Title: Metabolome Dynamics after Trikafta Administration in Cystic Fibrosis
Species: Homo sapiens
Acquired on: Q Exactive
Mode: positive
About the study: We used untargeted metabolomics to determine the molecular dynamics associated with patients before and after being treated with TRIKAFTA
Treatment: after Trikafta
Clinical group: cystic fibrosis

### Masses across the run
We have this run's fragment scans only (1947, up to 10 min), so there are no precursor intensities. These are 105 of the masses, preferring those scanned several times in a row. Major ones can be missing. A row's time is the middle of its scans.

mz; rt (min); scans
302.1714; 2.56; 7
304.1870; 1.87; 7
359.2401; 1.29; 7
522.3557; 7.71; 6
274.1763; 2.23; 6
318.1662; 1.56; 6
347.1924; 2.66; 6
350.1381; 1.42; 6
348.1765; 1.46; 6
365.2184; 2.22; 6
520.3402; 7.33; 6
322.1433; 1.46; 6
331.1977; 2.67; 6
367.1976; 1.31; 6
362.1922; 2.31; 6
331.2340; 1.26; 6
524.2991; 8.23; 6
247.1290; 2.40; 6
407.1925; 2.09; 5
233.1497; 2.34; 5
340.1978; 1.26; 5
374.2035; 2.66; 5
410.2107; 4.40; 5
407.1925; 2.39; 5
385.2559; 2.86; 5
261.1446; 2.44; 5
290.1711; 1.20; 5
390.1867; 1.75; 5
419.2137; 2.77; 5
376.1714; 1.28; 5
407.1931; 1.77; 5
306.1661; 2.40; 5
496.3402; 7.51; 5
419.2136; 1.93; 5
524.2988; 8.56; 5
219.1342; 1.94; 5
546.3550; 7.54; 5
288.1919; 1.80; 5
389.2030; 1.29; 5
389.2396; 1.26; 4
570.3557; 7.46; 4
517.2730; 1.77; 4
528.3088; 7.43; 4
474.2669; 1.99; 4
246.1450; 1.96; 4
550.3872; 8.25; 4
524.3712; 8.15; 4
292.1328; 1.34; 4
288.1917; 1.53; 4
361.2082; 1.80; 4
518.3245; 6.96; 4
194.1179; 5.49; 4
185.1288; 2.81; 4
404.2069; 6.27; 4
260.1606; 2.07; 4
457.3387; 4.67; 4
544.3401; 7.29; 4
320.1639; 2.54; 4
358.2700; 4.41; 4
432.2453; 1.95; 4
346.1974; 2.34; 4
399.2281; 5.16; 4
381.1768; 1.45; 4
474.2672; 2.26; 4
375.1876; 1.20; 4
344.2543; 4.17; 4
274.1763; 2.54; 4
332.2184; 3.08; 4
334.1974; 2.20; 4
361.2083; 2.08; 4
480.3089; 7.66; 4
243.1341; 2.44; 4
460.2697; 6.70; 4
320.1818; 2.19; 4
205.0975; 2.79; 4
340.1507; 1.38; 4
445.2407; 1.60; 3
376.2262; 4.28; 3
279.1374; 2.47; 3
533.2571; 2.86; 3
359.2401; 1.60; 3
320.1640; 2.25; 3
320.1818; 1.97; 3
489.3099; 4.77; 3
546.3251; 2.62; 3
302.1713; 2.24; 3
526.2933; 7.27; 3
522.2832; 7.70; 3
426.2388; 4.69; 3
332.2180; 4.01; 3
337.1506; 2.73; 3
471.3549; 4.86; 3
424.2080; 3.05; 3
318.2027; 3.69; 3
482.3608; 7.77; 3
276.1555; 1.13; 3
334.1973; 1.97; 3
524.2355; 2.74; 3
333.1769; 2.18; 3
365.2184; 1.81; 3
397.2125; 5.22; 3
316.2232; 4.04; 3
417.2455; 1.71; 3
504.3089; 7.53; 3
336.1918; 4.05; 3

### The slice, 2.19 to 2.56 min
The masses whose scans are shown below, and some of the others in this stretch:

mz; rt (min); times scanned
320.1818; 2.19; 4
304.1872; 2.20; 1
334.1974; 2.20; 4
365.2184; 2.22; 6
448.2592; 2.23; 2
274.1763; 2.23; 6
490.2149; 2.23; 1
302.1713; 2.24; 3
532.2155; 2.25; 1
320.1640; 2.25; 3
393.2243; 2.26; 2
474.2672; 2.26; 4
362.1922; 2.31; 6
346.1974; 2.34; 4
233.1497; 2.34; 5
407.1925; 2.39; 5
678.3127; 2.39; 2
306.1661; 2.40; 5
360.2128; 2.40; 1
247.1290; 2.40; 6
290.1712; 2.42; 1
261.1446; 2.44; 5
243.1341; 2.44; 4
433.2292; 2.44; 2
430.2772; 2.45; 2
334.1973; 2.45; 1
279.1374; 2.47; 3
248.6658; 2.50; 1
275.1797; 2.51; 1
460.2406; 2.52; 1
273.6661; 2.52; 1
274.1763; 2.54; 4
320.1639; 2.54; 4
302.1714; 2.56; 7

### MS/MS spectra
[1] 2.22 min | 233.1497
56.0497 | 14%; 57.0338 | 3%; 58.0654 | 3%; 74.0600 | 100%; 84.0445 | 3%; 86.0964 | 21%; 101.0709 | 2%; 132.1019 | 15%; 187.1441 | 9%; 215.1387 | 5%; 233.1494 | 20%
Ion C10H21N2O4+, likely [M+H]+ of C10H20N2O4; structure open. Confidence 0.99.
Peaks:
  m/z 56.0497 C3H6N+
  m/z 74.0600 C3H8NO+
  m/z 86.0964 C5H12N+
  m/z 132.1019 C6H14NO2+
  m/z 187.1441 C9H19N2O2+ loss of CH2O2
  m/z 215.1387 C10H19N2O3+ loss of H2O
  m/z 233.1494 C10H21N2O4+ precursor

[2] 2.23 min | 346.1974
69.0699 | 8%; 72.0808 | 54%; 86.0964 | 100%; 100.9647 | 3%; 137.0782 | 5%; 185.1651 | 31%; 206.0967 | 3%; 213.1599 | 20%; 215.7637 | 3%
Tentatively Leu-Asp-Val, CC(C)CC(N)C(=O)NC(CC(=O)O)C(=O)NC(C(=O)O)C(C)C or a related isomer (C15H27N3O6, [M+H]+). Confidence 0.51. Class: Polypeptides.
Peaks:
  m/z 69.0699 C5H9+
  m/z 72.0808 C4H10N+
  m/z 86.0964 C5H12N+
  m/z 185.1651 C10H21N2O+
  m/z 213.1599 C11H21N2O2+

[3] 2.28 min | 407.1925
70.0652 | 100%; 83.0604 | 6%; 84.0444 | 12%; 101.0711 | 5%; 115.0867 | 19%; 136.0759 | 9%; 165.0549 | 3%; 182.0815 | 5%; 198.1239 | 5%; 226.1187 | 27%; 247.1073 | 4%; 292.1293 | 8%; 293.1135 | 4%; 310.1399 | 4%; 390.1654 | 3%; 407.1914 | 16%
[M+H]+ of C19H26N4O6; probably Pro-Gln-Tyr, NC(=O)CCC(NC(=O)C1CCCN1)C(=O)NC(Cc1ccc(O)cc1)C(=O)O or a near isomer. Confidence 0.75. Class: Polypeptides.
Peaks:
  m/z 70.0652 C4H8N+
  m/z 83.0604 C4H7N2+
  m/z 84.0444 C4H6NO+
  m/z 101.0711 C4H9N2O+
  m/z 115.0867 C5H11N2O+
  m/z 136.0759 C8H10NO+
  m/z 182.0815 C9H12NO3+
  m/z 198.1239 C9H16N3O2+
  m/z 226.1187 C10H16N3O3+
  m/z 247.1073 C13H15N2O3+
  m/z 292.1293 C14H18N3O4+
  m/z 293.1135 C14H17N2O5+
  m/z 407.1914 C19H27N4O6+ precursor

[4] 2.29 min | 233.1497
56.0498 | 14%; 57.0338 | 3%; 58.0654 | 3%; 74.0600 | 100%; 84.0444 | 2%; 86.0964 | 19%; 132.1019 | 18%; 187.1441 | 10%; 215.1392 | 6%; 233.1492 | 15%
Ion C10H21N2O4+, likely [M+H]+ of C10H20N2O4; structure open. Confidence 0.99. Class: Carboxylic acids and derivatives.
Peaks:
  m/z 56.0498 C3H6N+
  m/z 74.0600 C3H8NO+
  m/z 86.0964 C5H12N+
  m/z 132.1019 C6H14NO2+
  m/z 187.1441 C9H19N2O2+ loss of CH2O2
  m/z 215.1392 C10H19N2O3+ loss of H2O
  m/z 233.1492 C10H21N2O4+ precursor

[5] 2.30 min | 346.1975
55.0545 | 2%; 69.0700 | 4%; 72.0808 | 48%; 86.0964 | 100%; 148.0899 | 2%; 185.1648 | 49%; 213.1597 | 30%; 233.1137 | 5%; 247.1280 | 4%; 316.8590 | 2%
Ion C15H28N3O6+, likely [M+H]+ of C15H27N3O6; structure open. Confidence 0.97. Class: Polypeptides.
Peaks:
  m/z 72.0808 C4H10N+
  m/z 86.0964 C5H12N+
  m/z 185.1648 C10H21N2O+
  m/z 213.1597 C11H21N2O2+
  m/z 233.1137 C9H17N2O5+
  m/z 247.1280 C10H19N2O5+ loss of C5H9NO

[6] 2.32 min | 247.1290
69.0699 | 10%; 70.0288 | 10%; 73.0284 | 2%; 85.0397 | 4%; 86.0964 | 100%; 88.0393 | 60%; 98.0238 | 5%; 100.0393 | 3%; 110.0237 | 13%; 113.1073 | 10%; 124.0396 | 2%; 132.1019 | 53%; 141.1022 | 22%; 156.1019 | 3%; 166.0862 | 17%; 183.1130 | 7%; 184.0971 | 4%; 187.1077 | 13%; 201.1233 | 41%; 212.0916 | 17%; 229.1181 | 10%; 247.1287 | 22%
C10H18N2O5, seen as [M+H]+. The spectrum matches aspartylleucine, CC(C)CC(NC(=O)C(N)CC(=O)O)C(=O)O (MSI level 2). A positional isomer or stereoisomer could give the same spectrum.
Peaks:
  m/z 69.0699 C5H9+
  m/z 70.0288 C3H4NO+
  m/z 85.0397 C3H5N2O+
  m/z 86.0964 C5H12N+
  m/z 88.0393 C3H6NO2+
  m/z 98.0238 C4H4NO2+
  m/z 110.0237 C5H4NO2+
  m/z 113.1073 C6H13N2+
  m/z 124.0396 C6H6NO2+
  m/z 132.1019 C6H14NO2+
  m/z 141.1022 C7H13N2O+
  m/z 156.1019 C8H14NO2+ loss of C2H5NO3
  m/z 166.0862 C9H12NO2+
  m/z 183.1130 C9H15N2O2+ loss of CH2O2 + H2O
  m/z 184.0971 C9H14NO3+ loss of CH5NO2
  m/z 187.1077 C8H15N2O3+ loss of C2H4O2
  m/z 201.1233 C9H17N2O3+ loss of CH2O2
  m/z 212.0916 C10H14NO4+ loss of H2O + NH3
  m/z 229.1181 C10H17N2O4+ loss of H2O
  m/z 247.1287 C10H19N2O5+ precursor

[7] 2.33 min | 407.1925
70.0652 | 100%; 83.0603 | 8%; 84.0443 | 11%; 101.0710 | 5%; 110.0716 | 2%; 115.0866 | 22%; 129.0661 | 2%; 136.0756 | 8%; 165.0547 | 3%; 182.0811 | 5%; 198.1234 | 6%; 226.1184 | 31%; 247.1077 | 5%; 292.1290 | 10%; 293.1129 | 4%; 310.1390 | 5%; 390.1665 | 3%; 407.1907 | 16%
[M+H]+ of C19H26N4O6; probably Pro-Gln-Tyr, NC(=O)CCC(NC(=O)C1CCCN1)C(=O)NC(Cc1ccc(O)cc1)C(=O)O or a near isomer. Confidence 0.75. Class: Polypeptides.
Peaks:
  m/z 70.0652 C4H8N+
  m/z 83.0603 C4H7N2+
  m/z 84.0443 C4H6NO+
  m/z 101.0710 C4H9N2O+
  m/z 115.0866 C5H11N2O+
  m/z 136.0756 C8H10NO+
  m/z 182.0811 C9H12NO3+
  m/z 198.1234 C9H16N3O2+
  m/z 226.1184 C10H16N3O3+
  m/z 247.1077 C13H15N2O3+
  m/z 292.1290 C14H18N3O4+
  m/z 310.1390 C14H20N3O5+ loss of C5H7NO
  m/z 407.1907 C19H27N4O6+ precursor

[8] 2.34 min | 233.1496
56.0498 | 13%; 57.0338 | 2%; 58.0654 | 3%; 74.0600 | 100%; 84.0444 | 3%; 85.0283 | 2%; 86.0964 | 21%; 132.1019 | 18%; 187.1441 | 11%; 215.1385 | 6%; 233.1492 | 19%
Ion C10H21N2O4+, likely [M+H]+ of C10H20N2O4; structure open. Confidence 0.99. Class: Carboxylic acids and derivatives.
Peaks:
  m/z 56.0498 C3H6N+
  m/z 74.0600 C3H8NO+
  m/z 86.0964 C5H12N+
  m/z 132.1019 C6H14NO2+
  m/z 187.1441 C9H19N2O2+ loss of CH2O2
  m/z 215.1385 C10H19N2O3+ loss of H2O
  m/z 233.1492 C10H21N2O4+ precursor

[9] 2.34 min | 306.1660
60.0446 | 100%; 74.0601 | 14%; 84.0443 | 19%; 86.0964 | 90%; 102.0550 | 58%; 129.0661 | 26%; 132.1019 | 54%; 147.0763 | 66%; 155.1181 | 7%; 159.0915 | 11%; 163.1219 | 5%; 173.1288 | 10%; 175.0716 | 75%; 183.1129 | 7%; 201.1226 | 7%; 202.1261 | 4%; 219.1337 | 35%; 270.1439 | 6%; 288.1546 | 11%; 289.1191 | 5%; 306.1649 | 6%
Ion C12H24N3O6+, likely [M+H]+ of C12H23N3O6; structure open. Confidence 0.99. Class: Polypeptides.
Candidates for C12H23N3O6 [M+H]+, with the chance of each:
  Ser-Ser-Leu, CC(C)CC(NC(=O)C(CO)NC(=O)C(N)CO)C(=O)O: 0.49
  Ser-Ser-Ile, CCC(C)C(NC(=O)C(CO)NC(=O)C(N)CO)C(=O)O: 0.10
  something else: 0.41
Peaks:
  m/z 60.0446 C2H6NO+
  m/z 74.0601 C3H8NO+
  m/z 84.0443 C4H6NO+
  m/z 86.0964 C5H12N+
  m/z 102.0550 C4H8NO2+
  m/z 129.0661 C5H9N2O2+
  m/z 132.1019 C6H14NO2+
  m/z 147.0763 C5H11N2O3+
  m/z 155.1181 C8H15N2O+
  m/z 159.0915 C10H11N2+
  m/z 173.1288 C8H17N2O2+
  m/z 175.0716 C6H11N2O4+
  m/z 183.1129 C9H15N2O2+
  m/z 201.1226 C9H17N2O3+
  m/z 219.1337 C9H19N2O4+ loss of C3H5NO2
  m/z 270.1439 C12H20N3O4+ loss of 2 H2O
  m/z 288.1546 C12H22N3O5+ loss of H2O
  m/z 306.1649 C12H24N3O6+ precursor

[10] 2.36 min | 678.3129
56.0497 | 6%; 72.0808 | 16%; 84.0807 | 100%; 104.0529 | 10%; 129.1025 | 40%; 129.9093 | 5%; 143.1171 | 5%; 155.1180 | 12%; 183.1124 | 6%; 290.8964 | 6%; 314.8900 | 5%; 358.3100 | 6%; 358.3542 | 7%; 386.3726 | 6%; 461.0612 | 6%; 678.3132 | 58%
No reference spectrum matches. No confident formula. By mass alone: 155.1180 C8H15N2O+, 129.1025 C6H13N2O+, 84.0807 C5H10N+, 72.0808 C4H10N+, 56.0497 C3H6N+.

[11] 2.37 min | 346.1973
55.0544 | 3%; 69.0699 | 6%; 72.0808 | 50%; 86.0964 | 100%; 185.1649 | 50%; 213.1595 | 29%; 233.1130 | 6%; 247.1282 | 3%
Ion C15H28N3O6+, likely [M+H]+ of C15H27N3O6; structure open. Confidence 0.97. Class: Polypeptides.
Peaks:
  m/z 69.0699 C5H9+
  m/z 72.0808 C4H10N+
  m/z 86.0964 C5H12N+
  m/z 185.1649 C10H21N2O+
  m/z 213.1595 C11H21N2O2+
  m/z 233.1130 C9H17N2O5+

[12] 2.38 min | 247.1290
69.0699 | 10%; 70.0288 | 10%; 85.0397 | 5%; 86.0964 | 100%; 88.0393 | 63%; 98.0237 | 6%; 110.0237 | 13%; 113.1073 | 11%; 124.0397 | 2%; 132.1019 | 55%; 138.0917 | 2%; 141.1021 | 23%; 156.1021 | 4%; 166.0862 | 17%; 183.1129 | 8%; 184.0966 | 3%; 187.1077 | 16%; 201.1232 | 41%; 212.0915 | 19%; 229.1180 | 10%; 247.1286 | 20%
[M+H]+ of aspartylleucine (C10H18N2O5); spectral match. CC(C)CC(NC(=O)C(N)CC(=O)O)C(=O)O A positional isomer or stereoisomer could give the same spectrum.
Peaks:
  m/z 69.0699 C5H9+
  m/z 70.0288 C3H4NO+
  m/z 85.0397 C3H5N2O+
  m/z 86.0964 C5H12N+
  m/z 88.0393 C3H6NO2+
  m/z 98.0237 C4H4NO2+
  m/z 110.0237 C5H4NO2+
  m/z 113.1073 C6H13N2+
  m/z 124.0397 C6H6NO2+
  m/z 132.1019 C6H14NO2+
  m/z 141.1021 C7H13N2O+
  m/z 156.1021 C8H14NO2+ loss of C2H5NO3
  m/z 166.0862 C9H12NO2+
  m/z 183.1129 C9H15N2O2+ loss of CH2O2 + H2O
  m/z 184.0966 C9H14NO3+ loss of CH5NO2
  m/z 187.1077 C8H15N2O3+ loss of C2H4O2
  m/z 201.1232 C9H17N2O3+ loss of CH2O2
  m/z 212.0915 C10H14NO4+ loss of H2O + NH3
  m/z 229.1180 C10H17N2O4+ loss of H2O
  m/z 247.1286 C10H19N2O5+ precursor

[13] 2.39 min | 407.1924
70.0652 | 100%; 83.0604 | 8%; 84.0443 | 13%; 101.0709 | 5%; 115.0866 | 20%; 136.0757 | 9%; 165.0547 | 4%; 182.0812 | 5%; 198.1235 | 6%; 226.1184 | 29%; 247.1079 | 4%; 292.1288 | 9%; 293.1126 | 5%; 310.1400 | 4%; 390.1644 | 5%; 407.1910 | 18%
[M+H]+ of C19H26N4O6; probably Pro-Gln-Tyr, NC(=O)CCC(NC(=O)C1CCCN1)C(=O)NC(Cc1ccc(O)cc1)C(=O)O or a near isomer. Confidence 0.75.
Peaks:
  m/z 70.0652 C4H8N+
  m/z 83.0604 C4H7N2+
  m/z 84.0443 C4H6NO+
  m/z 101.0709 C4H9N2O+
  m/z 115.0866 C5H11N2O+
  m/z 136.0757 C8H10NO+
  m/z 182.0812 C9H12NO3+
  m/z 198.1235 C9H16N3O2+
  m/z 226.1184 C10H16N3O3+
  m/z 247.1079 C13H15N2O3+
  m/z 292.1288 C14H18N3O4+
  m/z 293.1126 C14H17N2O5+
  m/z 407.1910 C19H27N4O6+ precursor

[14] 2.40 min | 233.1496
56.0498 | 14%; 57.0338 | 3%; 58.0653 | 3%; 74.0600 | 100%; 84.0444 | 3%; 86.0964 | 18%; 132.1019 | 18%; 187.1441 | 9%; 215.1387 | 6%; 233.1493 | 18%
Ion C10H21N2O4+, likely [M+H]+ of C10H20N2O4; structure open. Confidence 0.99.
Peaks:
  m/z 56.0498 C3H6N+
  m/z 74.0600 C3H8NO+
  m/z 86.0964 C5H12N+
  m/z 132.1019 C6H14NO2+
  m/z 187.1441 C9H19N2O2+ loss of CH2O2
  m/z 215.1387 C10H19N2O3+ loss of H2O
  m/z 233.1493 C10H21N2O4+ precursor

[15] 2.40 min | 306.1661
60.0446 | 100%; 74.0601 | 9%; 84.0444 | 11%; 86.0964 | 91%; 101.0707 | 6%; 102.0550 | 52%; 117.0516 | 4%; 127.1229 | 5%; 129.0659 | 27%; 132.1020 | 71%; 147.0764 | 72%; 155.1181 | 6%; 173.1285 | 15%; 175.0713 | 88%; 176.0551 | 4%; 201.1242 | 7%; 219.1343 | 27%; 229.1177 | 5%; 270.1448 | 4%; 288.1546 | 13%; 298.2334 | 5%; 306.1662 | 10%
Ion C12H24N3O6+, likely [M+H]+ of C12H23N3O6; structure open. Confidence 1.00.
Candidates for C12H23N3O6 [M+H]+, with the chance of each:
  Ser-Ser-Leu, CC(C)CC(NC(=O)C(CO)NC(=O)C(N)CO)C(=O)O: 0.49
  Ser-Ser-Ile, CCC(C)C(NC(=O)C(CO)NC(=O)C(N)CO)C(=O)O: 0.10
  something else: 0.41
Peaks:
  m/z 60.0446 C2H6NO+
  m/z 74.0601 C3H8NO+
  m/z 84.0444 C4H6NO+
  m/z 86.0964 C5H12N+
  m/z 101.0707 C4H9N2O+
  m/z 102.0550 C4H8NO2+
  m/z 127.1229 C7H15N2+
  m/z 129.0659 C5H9N2O2+
  m/z 132.1020 C6H14NO2+
  m/z 147.0764 C5H11N2O3+
  m/z 155.1181 C8H15N2O+
  m/z 173.1285 C8H17N2O2+
  m/z 175.0713 C6H11N2O4+
  m/z 176.0551 C6H10NO5+
  m/z 201.1242 C9H17N2O3+
  m/z 219.1343 C9H19N2O4+ loss of C3H5NO2
  m/z 229.1177 C10H17N2O4+ loss of C2H7NO2
  m/z 270.1448 C12H20N3O4+ loss of 2 H2O
  m/z 288.1546 C12H22N3O5+ loss of H2O
  m/z 306.1662 C12H24N3O6+ precursor

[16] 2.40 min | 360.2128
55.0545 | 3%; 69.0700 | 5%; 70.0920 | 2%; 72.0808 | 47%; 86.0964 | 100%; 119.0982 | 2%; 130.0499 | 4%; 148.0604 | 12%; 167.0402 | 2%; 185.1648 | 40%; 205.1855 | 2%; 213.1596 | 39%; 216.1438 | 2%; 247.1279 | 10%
Ion C16H30N3O6+, likely [M+H]+ of C16H29N3O6; structure open. Confidence 0.99. Class: Polypeptides.
Candidates for C16H29N3O6 [M+H]+, with the chance of each:
  Ile-Val-Glu, CCC(C)C(N)C(=O)NC(C(=O)NC(CCC(=O)O)C(=O)O)C(C)C: 0.48
  Leu-Val-Glu, CC(C)CC(N)C(=O)NC(C(=O)NC(CCC(=O)O)C(=O)O)C(C)C: 0.06
  Val-Ile-Glu, CCC(C)C(NC(=O)C(N)C(C)C)C(=O)NC(CCC(=O)O)C(=O)O: 0.04
  something else: 0.42
Peaks:
  m/z 69.0700 C5H9+
  m/z 72.0808 C4H10N+
  m/z 86.0964 C5H12N+
  m/z 148.0604 C5H10NO4+
  m/z 185.1648 C10H21N2O+
  m/z 213.1596 C11H21N2O2+
  m/z 247.1279 C10H19N2O5+

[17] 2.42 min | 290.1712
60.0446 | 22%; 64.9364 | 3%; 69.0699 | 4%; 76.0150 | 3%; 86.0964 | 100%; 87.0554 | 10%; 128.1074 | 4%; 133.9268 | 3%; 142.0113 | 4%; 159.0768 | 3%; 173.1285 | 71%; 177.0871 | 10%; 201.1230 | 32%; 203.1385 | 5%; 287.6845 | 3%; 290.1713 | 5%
Ion C12H24N3O5+, likely [M+H]+ of C12H23N3O5; structure open. Confidence 0.97.
Candidates for C12H23N3O5 [M+H]+, with the chance of each:
  Ile-Ser-Ala, CCC(C)C(N)C(=O)NC(CO)C(=O)NC(C)C(=O)O: 0.46
  Leu-Ser-Ala, CC(C)CC(N)C(=O)NC(CO)C(=O)NC(C)C(=O)O: 0.09
  something else: 0.45
Peaks:
  m/z 60.0446 C2H6NO+
  m/z 86.0964 C5H12N+
  m/z 87.0554 C3H7N2O+
  m/z 173.1285 C8H17N2O2+
  m/z 177.0871 C6H13N2O4+
  m/z 201.1230 C9H17N2O3+ loss of C3H7NO2
  m/z 203.1385 C9H19N2O3+ loss of C3H5NO2
  m/z 290.1713 C12H24N3O5+ precursor

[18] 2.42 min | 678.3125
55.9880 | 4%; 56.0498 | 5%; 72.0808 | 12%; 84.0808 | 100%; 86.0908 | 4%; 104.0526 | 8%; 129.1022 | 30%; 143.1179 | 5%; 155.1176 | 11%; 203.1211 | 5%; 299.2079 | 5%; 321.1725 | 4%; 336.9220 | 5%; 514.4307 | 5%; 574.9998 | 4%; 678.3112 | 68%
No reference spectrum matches. No confident formula. By mass alone: 155.1176 C8H15N2O+, 129.1022 C6H13N2O+, 84.0808 C5H10N+, 72.0808 C4H10N+.

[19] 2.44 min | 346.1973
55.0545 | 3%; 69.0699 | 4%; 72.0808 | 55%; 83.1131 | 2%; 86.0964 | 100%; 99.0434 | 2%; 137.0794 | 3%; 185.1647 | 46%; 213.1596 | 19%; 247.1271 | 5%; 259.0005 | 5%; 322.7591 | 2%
Ion C15H28N3O6+, likely [M+H]+ of C15H27N3O6; structure open. Confidence 0.92. Class: Polypeptides. A better scan would help confirm this.
Peaks:
  m/z 72.0808 C4H10N+
  m/z 86.0964 C5H12N+
  m/z 185.1647 C10H21N2O+
  m/z 213.1596 C11H21N2O2+

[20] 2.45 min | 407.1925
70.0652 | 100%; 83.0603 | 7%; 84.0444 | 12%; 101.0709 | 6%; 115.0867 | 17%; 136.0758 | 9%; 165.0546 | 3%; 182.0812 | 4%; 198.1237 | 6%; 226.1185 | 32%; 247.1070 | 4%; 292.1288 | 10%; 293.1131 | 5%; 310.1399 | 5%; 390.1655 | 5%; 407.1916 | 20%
[M+H]+ of C19H26N4O6; probably Pro-Gln-Tyr, NC(=O)CCC(NC(=O)C1CCCN1)C(=O)NC(Cc1ccc(O)cc1)C(=O)O or a near isomer. Confidence 0.75. Class: Polypeptides.
Peaks:
  m/z 70.0652 C4H8N+
  m/z 83.0603 C4H7N2+
  m/z 84.0444 C4H6NO+
  m/z 101.0709 C4H9N2O+
  m/z 115.0867 C5H11N2O+
  m/z 136.0758 C8H10NO+
  m/z 182.0812 C9H12NO3+
  m/z 198.1237 C9H16N3O2+
  m/z 226.1185 C10H16N3O3+
  m/z 292.1288 C14H18N3O4+
  m/z 293.1131 C14H17N2O5+
  m/z 310.1399 C14H20N3O5+ loss of C5H7NO
  m/z 390.1655 C19H24N3O6+ loss of NH3
  m/z 407.1916 C19H27N4O6+ precursor

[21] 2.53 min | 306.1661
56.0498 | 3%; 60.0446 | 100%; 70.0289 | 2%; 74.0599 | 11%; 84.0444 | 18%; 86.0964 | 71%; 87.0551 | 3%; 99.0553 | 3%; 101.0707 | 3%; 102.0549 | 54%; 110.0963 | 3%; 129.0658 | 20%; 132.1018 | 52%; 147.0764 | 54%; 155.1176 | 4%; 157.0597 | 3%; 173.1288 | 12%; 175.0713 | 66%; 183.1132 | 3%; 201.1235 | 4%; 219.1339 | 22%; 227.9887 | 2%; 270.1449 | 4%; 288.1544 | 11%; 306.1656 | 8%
Ion C12H24N3O6+, likely [M+H]+ of C12H23N3O6; structure open. Confidence 1.00. Class: Polypeptides.
Candidates for C12H23N3O6 [M+H]+, with the chance of each:
  Ser-Ser-Leu, CC(C)CC(NC(=O)C(CO)NC(=O)C(N)CO)C(=O)O: 0.49
  Ser-Ser-Ile, CCC(C)C(NC(=O)C(CO)NC(=O)C(N)CO)C(=O)O: 0.10
  something else: 0.41
Peaks:
  m/z 60.0446 C2H6NO+
  m/z 74.0599 C3H8NO+
  m/z 84.0444 C4H6NO+
  m/z 86.0964 C5H12N+
  m/z 102.0549 C4H8NO2+
  m/z 129.0658 C5H9N2O2+
  m/z 132.1018 C6H14NO2+
  m/z 147.0764 C5H11N2O3+
  m/z 155.1176 C8H15N2O+
  m/z 173.1288 C8H17N2O2+
  m/z 175.0713 C6H11N2O4+
  m/z 201.1235 C9H17N2O3+
  m/z 219.1339 C9H19N2O4+ loss of C3H5NO2
  m/z 270.1449 C12H20N3O4+ loss of 2 H2O
  m/z 306.1656 C12H24N3O6+ precursor

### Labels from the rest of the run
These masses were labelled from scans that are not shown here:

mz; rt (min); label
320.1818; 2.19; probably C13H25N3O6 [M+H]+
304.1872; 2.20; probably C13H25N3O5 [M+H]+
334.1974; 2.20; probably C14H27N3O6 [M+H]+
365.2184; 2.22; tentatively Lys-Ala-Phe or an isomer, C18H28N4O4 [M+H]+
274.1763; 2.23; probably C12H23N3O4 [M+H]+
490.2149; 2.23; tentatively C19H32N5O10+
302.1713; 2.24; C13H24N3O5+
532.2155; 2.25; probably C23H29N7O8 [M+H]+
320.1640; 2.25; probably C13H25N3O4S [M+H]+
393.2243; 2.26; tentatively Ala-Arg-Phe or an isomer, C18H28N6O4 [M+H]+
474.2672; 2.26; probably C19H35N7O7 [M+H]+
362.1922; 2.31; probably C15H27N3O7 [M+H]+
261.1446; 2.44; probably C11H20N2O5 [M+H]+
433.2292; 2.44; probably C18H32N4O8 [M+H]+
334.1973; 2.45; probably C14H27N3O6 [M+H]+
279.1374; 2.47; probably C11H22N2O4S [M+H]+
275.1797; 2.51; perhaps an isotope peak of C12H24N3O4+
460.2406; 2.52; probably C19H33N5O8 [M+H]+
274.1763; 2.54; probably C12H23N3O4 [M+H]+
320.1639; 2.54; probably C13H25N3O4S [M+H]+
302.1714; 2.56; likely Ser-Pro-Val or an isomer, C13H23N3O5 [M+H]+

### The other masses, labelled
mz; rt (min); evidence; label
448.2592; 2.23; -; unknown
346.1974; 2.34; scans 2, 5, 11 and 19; tentatively Leu-Asp-Val or an isomer, C15H27N3O6 [M+H]+
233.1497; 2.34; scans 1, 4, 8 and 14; probably C10H20N2O4 [M+H]+
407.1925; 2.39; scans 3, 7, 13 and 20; likely Pro-Gln-Tyr or an isomer, C19H26N4O6 [M+H]+
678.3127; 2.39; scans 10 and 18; unknown
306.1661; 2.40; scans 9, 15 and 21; probably C12H23N3O6 [M+H]+
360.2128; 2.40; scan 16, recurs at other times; probably C16H29N3O6 [M+H]+ (perhaps background, or a peak's tail)
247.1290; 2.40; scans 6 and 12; putatively aspartylleucine or an isomer, C10H18N2O5 [M+H]+
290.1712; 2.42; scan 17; probably C12H23N3O5 [M+H]+
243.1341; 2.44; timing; probably [M+H-H2O]+ of the molecule that gives 261.1446 (C11H20N2O5)
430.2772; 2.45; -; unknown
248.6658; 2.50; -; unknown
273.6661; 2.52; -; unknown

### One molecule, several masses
- At 2.44 min, 2 masses probably come from one molecule, C11H20N2O5: 261.1446 [M+H]+ and 243.1341 [M+H-H2O]+.